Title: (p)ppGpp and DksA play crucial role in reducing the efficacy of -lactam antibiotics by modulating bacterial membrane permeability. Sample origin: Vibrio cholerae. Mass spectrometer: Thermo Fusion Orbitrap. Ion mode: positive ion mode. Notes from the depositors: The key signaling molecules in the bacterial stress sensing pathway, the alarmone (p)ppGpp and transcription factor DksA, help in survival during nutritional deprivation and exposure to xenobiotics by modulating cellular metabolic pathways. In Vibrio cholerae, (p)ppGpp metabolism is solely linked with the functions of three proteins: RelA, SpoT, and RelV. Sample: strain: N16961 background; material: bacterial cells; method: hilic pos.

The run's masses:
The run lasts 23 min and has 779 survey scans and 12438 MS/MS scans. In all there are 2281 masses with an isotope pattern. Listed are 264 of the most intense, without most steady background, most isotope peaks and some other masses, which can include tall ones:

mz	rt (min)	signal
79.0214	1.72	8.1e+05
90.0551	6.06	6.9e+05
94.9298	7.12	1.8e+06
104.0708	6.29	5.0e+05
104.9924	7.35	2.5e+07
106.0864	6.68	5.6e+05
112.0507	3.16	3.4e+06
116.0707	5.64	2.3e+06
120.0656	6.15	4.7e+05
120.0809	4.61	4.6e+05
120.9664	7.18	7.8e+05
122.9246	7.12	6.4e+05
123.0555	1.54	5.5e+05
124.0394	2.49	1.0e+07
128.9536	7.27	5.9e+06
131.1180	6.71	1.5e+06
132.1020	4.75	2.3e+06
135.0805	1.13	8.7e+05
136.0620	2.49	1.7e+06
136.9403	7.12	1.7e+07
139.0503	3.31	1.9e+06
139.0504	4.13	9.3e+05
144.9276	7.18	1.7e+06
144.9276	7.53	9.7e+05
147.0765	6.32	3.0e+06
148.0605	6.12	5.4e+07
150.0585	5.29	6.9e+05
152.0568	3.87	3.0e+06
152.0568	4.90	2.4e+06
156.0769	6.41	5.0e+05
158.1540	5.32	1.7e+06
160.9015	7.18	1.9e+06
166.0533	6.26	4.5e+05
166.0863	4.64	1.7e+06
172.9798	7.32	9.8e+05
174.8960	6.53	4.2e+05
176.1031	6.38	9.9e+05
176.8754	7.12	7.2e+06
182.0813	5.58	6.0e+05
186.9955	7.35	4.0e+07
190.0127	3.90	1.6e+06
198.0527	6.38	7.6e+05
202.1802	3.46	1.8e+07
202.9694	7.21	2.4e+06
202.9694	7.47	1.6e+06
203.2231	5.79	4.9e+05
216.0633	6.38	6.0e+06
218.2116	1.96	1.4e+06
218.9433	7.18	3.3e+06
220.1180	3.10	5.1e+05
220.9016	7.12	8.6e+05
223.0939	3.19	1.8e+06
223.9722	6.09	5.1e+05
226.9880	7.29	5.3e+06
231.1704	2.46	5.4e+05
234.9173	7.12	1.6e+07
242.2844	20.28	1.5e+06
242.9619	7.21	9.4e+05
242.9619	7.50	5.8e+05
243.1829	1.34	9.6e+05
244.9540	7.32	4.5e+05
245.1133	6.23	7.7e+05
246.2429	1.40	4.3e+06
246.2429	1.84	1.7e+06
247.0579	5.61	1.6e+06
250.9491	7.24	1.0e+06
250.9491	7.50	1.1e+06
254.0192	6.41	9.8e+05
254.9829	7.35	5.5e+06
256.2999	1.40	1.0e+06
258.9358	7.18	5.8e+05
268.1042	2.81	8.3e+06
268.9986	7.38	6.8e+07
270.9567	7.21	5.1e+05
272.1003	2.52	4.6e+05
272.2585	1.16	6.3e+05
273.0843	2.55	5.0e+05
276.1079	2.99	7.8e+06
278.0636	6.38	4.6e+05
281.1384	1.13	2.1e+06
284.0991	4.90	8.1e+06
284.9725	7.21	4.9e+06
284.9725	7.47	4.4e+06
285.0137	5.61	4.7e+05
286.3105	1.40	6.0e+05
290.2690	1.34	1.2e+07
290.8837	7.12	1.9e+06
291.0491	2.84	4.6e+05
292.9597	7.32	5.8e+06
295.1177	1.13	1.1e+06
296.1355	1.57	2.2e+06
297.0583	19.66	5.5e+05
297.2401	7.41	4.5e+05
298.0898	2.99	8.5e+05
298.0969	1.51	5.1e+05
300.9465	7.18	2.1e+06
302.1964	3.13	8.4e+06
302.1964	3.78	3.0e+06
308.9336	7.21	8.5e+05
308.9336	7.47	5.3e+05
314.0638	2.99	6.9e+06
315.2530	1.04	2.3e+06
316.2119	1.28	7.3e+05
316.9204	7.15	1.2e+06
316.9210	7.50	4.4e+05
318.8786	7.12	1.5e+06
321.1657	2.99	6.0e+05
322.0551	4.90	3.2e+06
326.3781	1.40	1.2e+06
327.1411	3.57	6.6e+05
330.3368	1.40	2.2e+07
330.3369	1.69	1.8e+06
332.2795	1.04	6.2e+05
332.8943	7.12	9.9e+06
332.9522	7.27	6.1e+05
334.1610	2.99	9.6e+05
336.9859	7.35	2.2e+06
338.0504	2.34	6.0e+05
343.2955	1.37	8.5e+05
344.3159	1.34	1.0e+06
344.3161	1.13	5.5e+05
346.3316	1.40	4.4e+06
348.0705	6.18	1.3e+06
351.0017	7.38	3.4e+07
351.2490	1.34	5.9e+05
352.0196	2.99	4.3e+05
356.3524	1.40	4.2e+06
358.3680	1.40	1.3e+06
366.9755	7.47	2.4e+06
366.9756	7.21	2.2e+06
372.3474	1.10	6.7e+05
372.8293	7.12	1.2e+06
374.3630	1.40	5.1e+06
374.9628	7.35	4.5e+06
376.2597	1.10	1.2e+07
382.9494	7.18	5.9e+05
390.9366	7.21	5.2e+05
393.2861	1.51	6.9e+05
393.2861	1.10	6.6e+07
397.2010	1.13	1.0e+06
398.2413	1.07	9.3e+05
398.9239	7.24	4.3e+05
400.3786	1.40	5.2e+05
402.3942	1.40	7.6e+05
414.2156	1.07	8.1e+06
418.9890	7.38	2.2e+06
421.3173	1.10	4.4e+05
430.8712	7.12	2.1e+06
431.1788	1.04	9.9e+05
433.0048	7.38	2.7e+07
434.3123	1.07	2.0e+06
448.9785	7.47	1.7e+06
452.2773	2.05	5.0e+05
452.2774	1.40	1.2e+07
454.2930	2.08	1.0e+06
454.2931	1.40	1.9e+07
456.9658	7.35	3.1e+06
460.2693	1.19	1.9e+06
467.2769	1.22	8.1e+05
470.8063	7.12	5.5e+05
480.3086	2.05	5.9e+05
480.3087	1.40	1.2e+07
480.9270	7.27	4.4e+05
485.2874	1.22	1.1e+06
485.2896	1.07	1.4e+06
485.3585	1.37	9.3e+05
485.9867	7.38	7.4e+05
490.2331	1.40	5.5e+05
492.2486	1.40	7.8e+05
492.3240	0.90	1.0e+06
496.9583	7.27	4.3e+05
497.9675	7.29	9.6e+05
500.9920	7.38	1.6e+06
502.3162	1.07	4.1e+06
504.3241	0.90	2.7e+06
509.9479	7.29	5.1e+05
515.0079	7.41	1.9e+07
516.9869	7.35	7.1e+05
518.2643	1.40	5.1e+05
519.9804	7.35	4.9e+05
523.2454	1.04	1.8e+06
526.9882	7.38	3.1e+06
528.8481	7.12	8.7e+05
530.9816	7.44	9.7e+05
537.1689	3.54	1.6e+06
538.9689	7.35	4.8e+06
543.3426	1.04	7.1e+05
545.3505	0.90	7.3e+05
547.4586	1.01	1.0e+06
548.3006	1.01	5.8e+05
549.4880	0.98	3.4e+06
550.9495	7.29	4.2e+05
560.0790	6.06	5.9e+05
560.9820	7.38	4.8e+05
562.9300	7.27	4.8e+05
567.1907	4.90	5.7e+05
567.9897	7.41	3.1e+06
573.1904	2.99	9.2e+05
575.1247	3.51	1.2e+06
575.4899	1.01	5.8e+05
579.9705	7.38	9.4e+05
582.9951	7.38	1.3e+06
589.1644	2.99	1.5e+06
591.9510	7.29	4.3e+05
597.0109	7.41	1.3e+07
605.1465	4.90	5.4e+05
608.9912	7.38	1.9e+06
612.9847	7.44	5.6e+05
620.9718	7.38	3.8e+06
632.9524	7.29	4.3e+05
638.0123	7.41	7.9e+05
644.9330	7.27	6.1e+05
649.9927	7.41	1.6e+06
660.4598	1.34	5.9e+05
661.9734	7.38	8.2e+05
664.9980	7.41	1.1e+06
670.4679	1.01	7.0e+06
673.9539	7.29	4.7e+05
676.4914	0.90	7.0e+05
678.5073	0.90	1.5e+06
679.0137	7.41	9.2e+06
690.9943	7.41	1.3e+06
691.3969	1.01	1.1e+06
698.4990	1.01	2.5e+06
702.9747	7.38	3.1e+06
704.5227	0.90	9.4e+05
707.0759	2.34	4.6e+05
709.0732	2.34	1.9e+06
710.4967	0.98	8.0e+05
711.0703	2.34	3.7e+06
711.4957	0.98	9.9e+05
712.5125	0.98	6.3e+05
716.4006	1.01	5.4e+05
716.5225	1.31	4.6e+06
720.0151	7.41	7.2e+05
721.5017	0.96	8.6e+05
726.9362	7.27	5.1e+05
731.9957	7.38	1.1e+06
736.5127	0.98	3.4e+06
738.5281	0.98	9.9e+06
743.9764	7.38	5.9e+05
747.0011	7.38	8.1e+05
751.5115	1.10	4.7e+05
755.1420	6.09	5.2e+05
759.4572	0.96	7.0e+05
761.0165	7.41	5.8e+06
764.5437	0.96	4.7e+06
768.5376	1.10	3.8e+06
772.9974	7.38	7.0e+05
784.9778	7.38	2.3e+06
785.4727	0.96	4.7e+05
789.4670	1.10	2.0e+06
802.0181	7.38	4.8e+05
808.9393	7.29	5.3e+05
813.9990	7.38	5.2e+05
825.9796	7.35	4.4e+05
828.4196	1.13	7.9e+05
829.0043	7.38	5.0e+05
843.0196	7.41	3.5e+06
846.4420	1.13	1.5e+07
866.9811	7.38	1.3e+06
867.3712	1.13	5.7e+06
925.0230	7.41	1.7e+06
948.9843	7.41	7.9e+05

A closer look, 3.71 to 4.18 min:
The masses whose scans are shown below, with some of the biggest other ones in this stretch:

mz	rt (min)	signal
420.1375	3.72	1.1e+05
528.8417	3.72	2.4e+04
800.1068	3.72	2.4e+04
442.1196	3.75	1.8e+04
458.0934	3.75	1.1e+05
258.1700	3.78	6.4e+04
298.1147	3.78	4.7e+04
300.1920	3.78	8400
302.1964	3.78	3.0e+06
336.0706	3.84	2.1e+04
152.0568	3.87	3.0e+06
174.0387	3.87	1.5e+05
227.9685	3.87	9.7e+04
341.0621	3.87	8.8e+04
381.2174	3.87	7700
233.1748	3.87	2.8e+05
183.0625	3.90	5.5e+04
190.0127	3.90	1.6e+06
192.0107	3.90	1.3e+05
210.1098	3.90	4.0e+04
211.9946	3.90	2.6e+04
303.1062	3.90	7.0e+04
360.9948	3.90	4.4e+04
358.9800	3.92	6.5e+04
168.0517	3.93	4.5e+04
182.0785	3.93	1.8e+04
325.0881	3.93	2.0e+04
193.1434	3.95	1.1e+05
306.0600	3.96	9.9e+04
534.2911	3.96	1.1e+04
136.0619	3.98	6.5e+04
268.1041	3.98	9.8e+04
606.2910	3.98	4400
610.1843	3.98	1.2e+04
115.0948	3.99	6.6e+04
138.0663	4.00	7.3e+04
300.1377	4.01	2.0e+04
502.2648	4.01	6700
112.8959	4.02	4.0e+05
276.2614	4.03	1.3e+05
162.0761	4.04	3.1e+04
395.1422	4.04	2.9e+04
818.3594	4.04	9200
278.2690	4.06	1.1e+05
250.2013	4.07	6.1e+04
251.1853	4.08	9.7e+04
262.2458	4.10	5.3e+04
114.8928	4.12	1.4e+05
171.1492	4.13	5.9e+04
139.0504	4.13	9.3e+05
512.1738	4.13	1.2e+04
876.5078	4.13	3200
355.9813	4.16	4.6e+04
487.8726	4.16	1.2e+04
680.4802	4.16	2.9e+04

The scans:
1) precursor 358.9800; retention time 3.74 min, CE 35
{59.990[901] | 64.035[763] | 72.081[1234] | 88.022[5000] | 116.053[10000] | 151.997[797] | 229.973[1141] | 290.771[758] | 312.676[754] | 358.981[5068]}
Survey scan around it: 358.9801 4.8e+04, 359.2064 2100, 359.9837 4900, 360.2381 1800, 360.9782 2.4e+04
Reads as aluminium adduct ion (AlC15H8O7S+).

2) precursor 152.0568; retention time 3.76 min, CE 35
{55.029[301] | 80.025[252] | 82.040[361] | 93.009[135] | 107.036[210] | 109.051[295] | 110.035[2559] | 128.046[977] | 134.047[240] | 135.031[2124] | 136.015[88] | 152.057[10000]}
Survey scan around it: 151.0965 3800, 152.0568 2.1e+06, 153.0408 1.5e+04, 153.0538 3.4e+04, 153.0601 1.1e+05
C5H5N5O, seen as [M+H]+. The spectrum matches guanine, Nc1nc2nc[nH]c2c(=O)[nH]1 (MSI level 2). No standard was run, so an isomer is possible.
Fragment ions: 109.051 C4H5N4+ (HNCO lost); 110.035 C4H4N3O+ (CH2N2 lost); 134.047 C5H4N5+ (H2O lost); 135.031 C5H3N4O+ (NH3 lost); 152.057 precursor

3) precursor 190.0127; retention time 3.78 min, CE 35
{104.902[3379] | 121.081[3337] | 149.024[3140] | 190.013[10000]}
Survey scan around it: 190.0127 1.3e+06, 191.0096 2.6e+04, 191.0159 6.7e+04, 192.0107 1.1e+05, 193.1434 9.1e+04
Comes out with scan 2, and the two masses fit one molecule, C5H5N5O, as [M+H]+ there and [M+K]+ here. The ion is then C5H5KN5O+.

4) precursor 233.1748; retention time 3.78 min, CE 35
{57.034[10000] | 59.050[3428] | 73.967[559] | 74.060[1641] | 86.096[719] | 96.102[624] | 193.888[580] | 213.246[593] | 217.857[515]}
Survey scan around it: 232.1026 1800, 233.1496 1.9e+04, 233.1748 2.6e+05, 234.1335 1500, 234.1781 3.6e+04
The ion is C12H25O4+. A better scan would help confirm this.
Possible structures (probability): Tetrapropylene glycol, CC(O)COC(C)COC(C)COC(C)CO as [M+H-H2O]+ 0.04; CC=COCC(C)OCC(C)OCC(C)O as [M+H]+ 0.04; CC=COC(C)COCC(C)OCC(C)O as [M+H]+ (in silico) 0.03; not listed 0.89
Fragment ions: 57.034 C3H5O+ (C9H20O3 lost); 59.050 C3H7O+ (C9H18O3 lost)

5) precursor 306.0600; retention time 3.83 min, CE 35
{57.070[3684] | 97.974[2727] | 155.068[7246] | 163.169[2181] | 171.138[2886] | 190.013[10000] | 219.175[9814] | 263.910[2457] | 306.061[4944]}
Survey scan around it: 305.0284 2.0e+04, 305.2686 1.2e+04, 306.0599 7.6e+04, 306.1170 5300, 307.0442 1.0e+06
The ion is C10H13KN5O4+. Another ion of the same compound would help confirm this.

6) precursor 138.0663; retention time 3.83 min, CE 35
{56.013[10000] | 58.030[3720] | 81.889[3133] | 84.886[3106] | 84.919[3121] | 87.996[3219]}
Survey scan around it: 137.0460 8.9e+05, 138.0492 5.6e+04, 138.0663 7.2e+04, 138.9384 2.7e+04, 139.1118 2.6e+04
Ion formula probably C6H8N3O+. The spectrum may be mixed.
Possible structures for C6H7N3O [M+H]+ (probability): 2-methyl-3-(1,2,4-oxadiazol-5-yl)propanenitrile, CC(C#N)Cc1ncno1 0.11; not listed 0.89
Fragment ions: 56.013 C2H2NO+ (C4H6N2 lost); 58.030 C2H4NO+ (C4H4N2 lost)

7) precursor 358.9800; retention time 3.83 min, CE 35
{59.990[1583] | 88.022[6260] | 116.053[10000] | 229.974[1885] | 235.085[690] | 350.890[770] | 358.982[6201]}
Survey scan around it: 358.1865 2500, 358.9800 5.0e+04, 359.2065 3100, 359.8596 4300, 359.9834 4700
Reads as aluminium adduct ion (AlC15H8O7S+).

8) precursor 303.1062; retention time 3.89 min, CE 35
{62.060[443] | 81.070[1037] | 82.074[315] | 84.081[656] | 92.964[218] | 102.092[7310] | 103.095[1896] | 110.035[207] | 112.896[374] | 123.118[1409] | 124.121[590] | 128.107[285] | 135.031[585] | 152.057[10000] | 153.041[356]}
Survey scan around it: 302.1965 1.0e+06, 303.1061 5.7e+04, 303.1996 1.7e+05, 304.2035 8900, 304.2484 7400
Elutes with scan 2, and together they fit one molecule, C5H5N5O, as [M+H]+ there and [2M+H]+ here. Likely guanine, Nc1nc(O)c2[nH]cnc2n1 (C5H5N5O, [2M+H]+). Class: Imidazopyrimidines. Another ion of the same compound would help confirm this. The spectrum may be mixed.
Fragment ions: 135.031 C5H3N4O+ (piece *c1nc(O)c2[nH]cnc2n1); 152.057 C5H6N5O+ (C5H5N5O lost)

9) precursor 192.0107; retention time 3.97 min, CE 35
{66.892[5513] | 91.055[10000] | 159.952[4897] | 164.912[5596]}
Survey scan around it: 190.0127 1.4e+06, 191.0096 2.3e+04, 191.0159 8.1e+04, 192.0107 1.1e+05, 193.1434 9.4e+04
Likely inorganic or metal-containing ion.

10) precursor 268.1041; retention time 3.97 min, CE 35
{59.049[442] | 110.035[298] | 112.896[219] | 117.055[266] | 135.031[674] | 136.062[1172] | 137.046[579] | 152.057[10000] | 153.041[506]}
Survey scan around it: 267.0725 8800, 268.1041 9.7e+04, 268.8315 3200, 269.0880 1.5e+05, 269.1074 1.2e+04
Putatively 2'-Deoxyguanosine (C10H13N5O4, [M+H]+): N=c1nc(O)c2ncn(C3CC(O)C(CO)O3)c2[nH]1.
Fragment ions: 110.035 C4H4N3O+ (C6H10N2O3 lost); 117.055 C5H9O3+ (piece *C1CC(O)C(CO)O1); 135.031 C5H3N4O+ (C5H11NO3 lost); 152.057 C5H6N5O+ (piece *n1cnc2c(O)nc(=N)[nH]c21); 153.041 C5H5N4O2+ (C5H9NO2 lost)

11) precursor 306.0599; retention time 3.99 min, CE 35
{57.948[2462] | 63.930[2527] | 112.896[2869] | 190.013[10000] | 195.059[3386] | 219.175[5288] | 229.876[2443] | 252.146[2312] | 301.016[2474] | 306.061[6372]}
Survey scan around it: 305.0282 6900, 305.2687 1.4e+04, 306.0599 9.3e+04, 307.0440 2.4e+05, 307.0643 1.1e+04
Comes out with scan 10, and the two masses fit one molecule, C10H13N5O4, as [M+H]+ there and [M+K]+ here. That would make the ion C10H13KN5O4+.

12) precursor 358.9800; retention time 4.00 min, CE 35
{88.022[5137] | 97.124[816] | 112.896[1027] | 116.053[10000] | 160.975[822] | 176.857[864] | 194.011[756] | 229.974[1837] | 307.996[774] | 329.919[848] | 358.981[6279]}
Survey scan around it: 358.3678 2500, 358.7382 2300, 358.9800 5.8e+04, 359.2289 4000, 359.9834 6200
Reads as aluminium adduct ion (AlC15H8O7S+).

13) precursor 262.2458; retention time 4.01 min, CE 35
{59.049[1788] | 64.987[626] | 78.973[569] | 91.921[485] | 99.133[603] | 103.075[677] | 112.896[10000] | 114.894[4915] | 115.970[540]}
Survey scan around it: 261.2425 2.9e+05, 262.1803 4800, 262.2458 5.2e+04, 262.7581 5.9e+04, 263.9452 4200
The ion is C15H33O3+. What was isolated is the M+1 isotope of that ion. The spectrum may be mixed.

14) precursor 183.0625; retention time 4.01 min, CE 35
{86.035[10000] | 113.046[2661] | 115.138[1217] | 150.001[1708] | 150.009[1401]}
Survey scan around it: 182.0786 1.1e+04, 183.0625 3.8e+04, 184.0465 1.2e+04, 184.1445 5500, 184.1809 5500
Ion formula probably C5H7N6O2+.

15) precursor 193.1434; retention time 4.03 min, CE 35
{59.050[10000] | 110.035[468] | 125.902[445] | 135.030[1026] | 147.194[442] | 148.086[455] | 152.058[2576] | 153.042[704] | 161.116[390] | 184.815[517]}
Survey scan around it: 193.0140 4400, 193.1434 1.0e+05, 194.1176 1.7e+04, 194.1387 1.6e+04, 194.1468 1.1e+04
Likely formula C9H20O4 ([M+H]+, ion C9H21O4+).
Possible structures for C9H20O4 [M+H]+ (probability): 2-[2-(2-hydroxypropoxy)propoxy]propan-1-ol, CC(O)COC(C)COC(C)CO 0.09; 1-[2-(2-hydroxypropoxy)propoxy]propan-2-ol, CC(O)COCC(C)OCC(C)O 0.04; not listed 0.87
Fragment ions: 59.050 C3H7O+ (C6H14O3 lost)

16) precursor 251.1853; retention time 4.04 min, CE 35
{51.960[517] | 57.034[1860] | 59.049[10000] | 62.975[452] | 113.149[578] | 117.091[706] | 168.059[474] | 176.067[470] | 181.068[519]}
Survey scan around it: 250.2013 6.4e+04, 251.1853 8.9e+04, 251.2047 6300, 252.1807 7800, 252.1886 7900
[M+H]+ of C12H26O5; a weak lead is Tetrapropylene glycol, CC(O)COC(C)COC(C)COC(C)CO or something close to it. Class: Organooxygen compounds.
Possible structures for C12H26O5 [M+H]+ (probability): Tetrapropylene glycol, CC(O)COC(C)COC(C)COC(C)CO 0.38; CC(O)COCC(C)OC(C)COCC(C)O 0.07; 1-[2-[2-(2-hydroxypropoxy)propoxy]propoxy]propan-2-ol, CC(O)COCC(C)OCC(C)OCC(C)O 0.06; 3-[3-[3-(3-hydroxypropoxy)propoxy]propoxy]propan-1-ol, OCCCOCCCOCCCOCCCO 0.04; not listed 0.45
Fragment ions: 57.034 C3H5O+; 59.049 C3H7O+ (C9H20O4 lost); 117.091 C6H13O2+ (C6H14O3 lost)

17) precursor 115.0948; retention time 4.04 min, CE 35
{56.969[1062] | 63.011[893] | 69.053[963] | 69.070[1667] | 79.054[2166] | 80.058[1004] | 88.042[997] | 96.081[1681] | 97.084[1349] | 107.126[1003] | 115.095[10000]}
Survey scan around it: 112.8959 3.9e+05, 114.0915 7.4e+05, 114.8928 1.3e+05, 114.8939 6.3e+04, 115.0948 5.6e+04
The ion is C6H12NO+. What was isolated is the M+1 isotope of that ion. The spectrum may be mixed.

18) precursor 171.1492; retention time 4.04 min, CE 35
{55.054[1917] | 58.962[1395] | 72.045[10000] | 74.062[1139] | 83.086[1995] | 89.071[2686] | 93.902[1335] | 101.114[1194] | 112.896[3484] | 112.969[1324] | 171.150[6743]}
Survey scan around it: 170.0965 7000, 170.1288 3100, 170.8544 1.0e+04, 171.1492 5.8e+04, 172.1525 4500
[M+H]+ of C9H18N2O; best candidate, uncertain: 3-Cyclohexyl-1,1-dimethylurea, CN(C)C(=O)NC1CCCCC1.
Possible structures for C9H18N2O [M+H]+ (probability): 3-Cyclohexyl-1,1-dimethylurea, CN(C)C(=O)NC1CCCCC1 0.58; N,N,4,4,6-pentamethyl-5,6-dihydro-1,3-oxazin-2-amine, CC1CC(C)(C)N=C(N(C)C)O1 0.05; not listed 0.37
Fragment ions: 55.054 C4H7+ (C5H12N2O lost); 72.045 C3H6NO+ (C6H13N lost); 83.086 C6H11+ (C3H8N2O lost); 89.071 C3H9N2O+ (C6H10 lost); 171.150 precursor

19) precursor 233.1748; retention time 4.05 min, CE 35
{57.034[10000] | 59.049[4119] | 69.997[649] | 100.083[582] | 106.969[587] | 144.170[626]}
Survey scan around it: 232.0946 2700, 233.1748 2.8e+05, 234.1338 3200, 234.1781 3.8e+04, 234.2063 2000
Ion formula probably C12H25O4+.
Possible structures (probability): Tetrapropylene glycol, CC(O)COC(C)COC(C)COC(C)CO as [M+H-H2O]+ 0.07; 3-[3-(3-prop-2-enoxypropoxy)propoxy]propan-1-ol, C=CCOCCCOCCCOCCCO as [M+H]+ 0.06; CC=COC(C)COCC(C)OCC(C)O as [M+H]+ (in silico) 0.03; not listed 0.84
Fragment ions: 57.034 C3H5O+ (C9H20O3 lost); 59.049 C3H7O+ (C9H18O3 lost)

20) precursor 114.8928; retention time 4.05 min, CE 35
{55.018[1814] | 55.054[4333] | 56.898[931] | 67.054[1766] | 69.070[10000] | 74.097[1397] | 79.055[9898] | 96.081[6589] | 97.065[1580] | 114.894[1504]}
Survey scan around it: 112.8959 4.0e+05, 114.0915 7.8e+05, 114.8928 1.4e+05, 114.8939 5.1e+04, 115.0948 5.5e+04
Unassigned.

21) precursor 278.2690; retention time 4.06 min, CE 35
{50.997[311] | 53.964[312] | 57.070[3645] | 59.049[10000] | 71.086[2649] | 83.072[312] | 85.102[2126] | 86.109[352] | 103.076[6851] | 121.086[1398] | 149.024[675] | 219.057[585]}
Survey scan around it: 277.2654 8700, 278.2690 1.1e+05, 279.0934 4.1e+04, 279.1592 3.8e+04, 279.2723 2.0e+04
[M+NH4]+ of C15H32O3; a weak lead is 1-[2-(2-methoxyethoxy)ethoxy]decane, CCCCCCCCCCOCCOCCOC or something close to it.
Fragment ions: 57.070 C4H9+; 59.049 C3H7O+; 71.086 C5H11+; 85.102 C6H13+; 103.076 C5H11O2+; 121.086 C5H13O3+ (C10H23N lost)

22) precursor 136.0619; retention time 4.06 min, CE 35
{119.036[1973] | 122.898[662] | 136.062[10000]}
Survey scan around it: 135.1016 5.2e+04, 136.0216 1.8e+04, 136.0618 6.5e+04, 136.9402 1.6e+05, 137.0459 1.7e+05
The ion is C5H6N5+. A better scan would help confirm this.
Fragment ions: 119.036 C5H3N4+ (NH3 lost); 136.062 precursor

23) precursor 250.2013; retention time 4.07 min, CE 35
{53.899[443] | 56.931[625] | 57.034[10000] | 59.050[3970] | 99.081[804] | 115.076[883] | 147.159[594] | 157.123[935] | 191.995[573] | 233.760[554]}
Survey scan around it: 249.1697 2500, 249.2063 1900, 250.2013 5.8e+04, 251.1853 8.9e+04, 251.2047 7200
Ion formula probably C12H28NO4+.
Possible structures for C12H24O4 [M+NH4]+ (probability): C=CCOCC(C)OCC(C)OCC(C)O 0.31; 2-[2-(2-prop-2-enoxypropoxy)propoxy]propan-1-ol, C=CCOC(C)COC(C)COC(C)CO 0.05; not listed 0.64
Fragment ions: 57.034 C3H5O+; 59.050 C3H7O+ (C9H21NO3 lost); 99.081 C6H11O+; 115.076 C6H11O2+; 157.123 C9H17O2+

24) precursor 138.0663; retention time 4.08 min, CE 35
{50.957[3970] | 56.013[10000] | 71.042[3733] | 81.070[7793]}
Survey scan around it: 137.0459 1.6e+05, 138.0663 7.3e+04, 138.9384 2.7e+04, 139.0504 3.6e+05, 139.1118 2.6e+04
The ion is C6H8N3O+. Much of the strong signal is not assigned to this ion.

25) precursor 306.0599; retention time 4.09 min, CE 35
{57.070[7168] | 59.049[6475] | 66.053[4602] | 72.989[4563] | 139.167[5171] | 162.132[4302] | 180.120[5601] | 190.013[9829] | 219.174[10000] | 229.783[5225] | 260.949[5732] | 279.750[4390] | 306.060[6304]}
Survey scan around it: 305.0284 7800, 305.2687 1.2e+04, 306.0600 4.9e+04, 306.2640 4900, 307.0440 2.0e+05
Comes out with scan 10, and together they fit one molecule, C10H13N5O4, as [M+H]+ there and [M+K]+ here. So this ion is probably C10H13KN5O4+.

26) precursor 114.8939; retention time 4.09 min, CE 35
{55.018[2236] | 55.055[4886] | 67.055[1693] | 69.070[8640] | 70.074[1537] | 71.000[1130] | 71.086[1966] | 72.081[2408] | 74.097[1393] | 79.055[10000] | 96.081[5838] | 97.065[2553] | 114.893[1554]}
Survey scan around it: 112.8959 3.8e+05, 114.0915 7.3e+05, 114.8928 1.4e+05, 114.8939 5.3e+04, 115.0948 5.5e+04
No confident match or formula.

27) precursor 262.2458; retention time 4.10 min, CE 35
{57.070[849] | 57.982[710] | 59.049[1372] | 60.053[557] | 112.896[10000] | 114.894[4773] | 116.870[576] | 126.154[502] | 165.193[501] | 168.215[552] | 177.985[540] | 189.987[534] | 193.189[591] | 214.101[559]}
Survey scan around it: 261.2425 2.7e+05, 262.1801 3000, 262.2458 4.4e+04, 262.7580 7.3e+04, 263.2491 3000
The ion is C15H33O3+. What was isolated is the M+1 isotope of that ion. The spectrum may be mixed.

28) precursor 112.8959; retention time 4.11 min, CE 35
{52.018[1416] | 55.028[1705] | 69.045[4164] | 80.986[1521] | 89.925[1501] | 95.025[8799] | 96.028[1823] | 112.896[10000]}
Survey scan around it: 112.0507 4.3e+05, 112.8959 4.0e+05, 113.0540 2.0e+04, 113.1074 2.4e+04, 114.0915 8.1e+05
Unknown.

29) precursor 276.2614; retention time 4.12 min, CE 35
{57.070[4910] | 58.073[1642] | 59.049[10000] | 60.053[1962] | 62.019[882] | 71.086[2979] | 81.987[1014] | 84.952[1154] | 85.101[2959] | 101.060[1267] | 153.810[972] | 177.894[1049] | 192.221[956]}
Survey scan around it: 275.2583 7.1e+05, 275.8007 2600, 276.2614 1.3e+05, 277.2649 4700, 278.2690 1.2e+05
Likely formula C16H34O3 ([M+H]+, ion C16H35O3+). What was isolated is the M+1 isotope of that ion.

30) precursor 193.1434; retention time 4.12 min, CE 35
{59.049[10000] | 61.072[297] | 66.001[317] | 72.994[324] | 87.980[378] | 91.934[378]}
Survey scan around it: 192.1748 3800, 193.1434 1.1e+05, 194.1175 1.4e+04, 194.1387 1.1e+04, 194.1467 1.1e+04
Ion formula probably C9H21O4+.
Fragment ions: 59.049 C3H7O+ (C6H14O3 lost)

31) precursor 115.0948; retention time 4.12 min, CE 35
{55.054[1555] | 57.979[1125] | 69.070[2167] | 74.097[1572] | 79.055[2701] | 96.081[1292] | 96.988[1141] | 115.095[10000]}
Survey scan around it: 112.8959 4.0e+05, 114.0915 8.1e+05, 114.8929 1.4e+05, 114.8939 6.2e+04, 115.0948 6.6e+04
[M+H]+ of C6H11NO; best candidate, uncertain: Caprolactam, OC1=NCCCCC1. What was isolated is the M+1 isotope of that ion. The spectrum may be mixed.

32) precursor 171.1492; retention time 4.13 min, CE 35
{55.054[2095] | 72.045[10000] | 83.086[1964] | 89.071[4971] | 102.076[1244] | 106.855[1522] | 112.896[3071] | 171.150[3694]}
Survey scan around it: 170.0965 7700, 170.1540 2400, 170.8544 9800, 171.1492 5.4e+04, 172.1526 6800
[M+H]+ of C9H18N2O; best candidate, uncertain: 3-Cyclohexyl-1,1-dimethylurea, CN(C)C(=O)NC1CCCCC1.
Possible structures for C9H18N2O [M+H]+ (probability): 3-Cyclohexyl-1,1-dimethylurea, CN(C)C(=O)NC1CCCCC1 0.59; N,N,4,4,6-pentamethyl-5,6-dihydro-1,3-oxazin-2-amine, CC1CC(C)(C)N=C(N(C)C)O1 0.05; not listed 0.36
Fragment ions: 55.054 C4H7+ (C5H12N2O lost); 72.045 C3H6NO+ (C6H13N lost); 83.086 C6H11+ (C3H8N2O lost); 89.071 C3H9N2O+ (C6H10 lost); 171.150 precursor

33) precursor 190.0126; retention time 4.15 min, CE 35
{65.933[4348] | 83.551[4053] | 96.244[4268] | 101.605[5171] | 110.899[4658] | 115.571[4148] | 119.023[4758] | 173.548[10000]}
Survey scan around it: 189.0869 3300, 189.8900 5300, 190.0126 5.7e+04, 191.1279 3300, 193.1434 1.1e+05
This mass peaks at the same time as that of scan 2, and together they fit one molecule, C5H5N5O, as [M+H]+ there and [M+K]+ here. So this ion is probably C5H5KN5O+.

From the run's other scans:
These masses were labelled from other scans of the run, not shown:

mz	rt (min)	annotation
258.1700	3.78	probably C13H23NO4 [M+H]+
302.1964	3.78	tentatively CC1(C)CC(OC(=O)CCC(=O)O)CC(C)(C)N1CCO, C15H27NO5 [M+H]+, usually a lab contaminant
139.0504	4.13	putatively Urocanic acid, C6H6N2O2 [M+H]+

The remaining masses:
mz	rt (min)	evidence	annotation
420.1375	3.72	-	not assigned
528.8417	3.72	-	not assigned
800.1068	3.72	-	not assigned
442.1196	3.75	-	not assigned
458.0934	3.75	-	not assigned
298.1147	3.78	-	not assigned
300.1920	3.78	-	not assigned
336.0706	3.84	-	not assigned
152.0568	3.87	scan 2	putatively guanine, C5H5N5O [M+H]+
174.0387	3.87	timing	probably [M+Na]+ of the molecule that gives 152.0568 (putatively guanine)
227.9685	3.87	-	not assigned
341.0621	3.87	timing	probably [2M+K]+ of the molecule that gives 152.0568 (putatively guanine)
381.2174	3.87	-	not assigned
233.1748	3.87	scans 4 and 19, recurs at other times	probably C12H25O4+ (perhaps background, or a peak's tail)
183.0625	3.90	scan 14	tentatively C5H7N6O2+
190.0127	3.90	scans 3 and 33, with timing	probably [M+K]+ of the molecule that gives 152.0568 (putatively guanine)
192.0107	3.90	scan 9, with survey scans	probably an isotope peak of 190.0127
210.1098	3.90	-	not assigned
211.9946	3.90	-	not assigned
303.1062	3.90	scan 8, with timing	probably [2M+H]+ of the molecule that gives 152.0568 (putatively guanine)
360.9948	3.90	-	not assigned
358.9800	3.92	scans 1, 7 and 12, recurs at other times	probably an aluminium adduct ion (perhaps background, or a peak's tail)
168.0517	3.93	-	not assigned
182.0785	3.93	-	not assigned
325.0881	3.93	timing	probably [2M+Na]+ of the molecule that gives 152.0568 (putatively guanine)
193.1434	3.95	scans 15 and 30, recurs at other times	probably C9H20O4 [M+H]+ (perhaps background, or a peak's tail)
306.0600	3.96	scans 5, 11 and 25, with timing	probably [M+K]+ of the molecule that gives 268.1041 (putatively 2'-Deoxyguanosine)
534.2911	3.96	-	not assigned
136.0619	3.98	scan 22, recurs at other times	probably C5H6N5+ (perhaps background, or a peak's tail)
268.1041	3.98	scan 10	putatively 2'-Deoxyguanosine, C10H13N5O4 [M+H]+
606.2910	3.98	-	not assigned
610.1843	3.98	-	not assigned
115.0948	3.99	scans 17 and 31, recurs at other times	perhaps an isotope peak of C6H12NO+ (perhaps background, or a peak's tail)
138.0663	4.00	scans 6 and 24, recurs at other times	tentatively C6H8N3O+ (the spectrum may be mixed) (perhaps background, or a peak's tail)
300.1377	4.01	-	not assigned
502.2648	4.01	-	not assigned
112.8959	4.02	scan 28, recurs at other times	not assigned (perhaps background, or a peak's tail)
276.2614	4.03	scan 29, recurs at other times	perhaps an isotope peak of C16H35O3+ (perhaps background, or a peak's tail)
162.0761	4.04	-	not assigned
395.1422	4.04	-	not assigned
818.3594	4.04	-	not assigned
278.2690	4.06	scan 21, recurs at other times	tentatively 1-[2-(2-methoxyethoxy)ethoxy]decane or an isomer, C15H32O3 [M+NH4]+, usually a lab contaminant (perhaps background, or a peak's tail)
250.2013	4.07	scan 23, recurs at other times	tentatively C12H28NO4+ (perhaps background, or a peak's tail)
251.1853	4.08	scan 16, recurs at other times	tentatively Tetrapropylene glycol or an isomer, C12H26O5 [M+H]+, usually a lab contaminant (perhaps background, or a peak's tail)
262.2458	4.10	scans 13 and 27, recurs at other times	perhaps an isotope peak of C15H33O3+ (perhaps background, or a peak's tail)
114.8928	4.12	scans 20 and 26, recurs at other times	not assigned (perhaps background, or a peak's tail)
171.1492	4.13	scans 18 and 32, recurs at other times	tentatively 3-Cyclohexyl-1,1-dimethylurea, C9H18N2O [M+H]+ (perhaps background, or a peak's tail)
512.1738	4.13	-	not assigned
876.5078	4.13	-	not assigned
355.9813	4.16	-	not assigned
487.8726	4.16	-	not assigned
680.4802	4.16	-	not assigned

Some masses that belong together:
- At 3.87 min, 6 masses probably come from one molecule, putatively guanine (C5H5N5O): 152.0568 [M+H]+, 174.0387 [M+Na]+, 190.0127 [M+K]+, 303.1062 [2M+H]+, 325.0881 [2M+Na]+ and 341.0621 [2M+K]+.
- At 3.98 min, 2 masses probably come from one molecule, putatively 2'-Deoxyguanosine (C10H13N5O4): 268.1041 [M+H]+ and 306.0600 [M+K]+.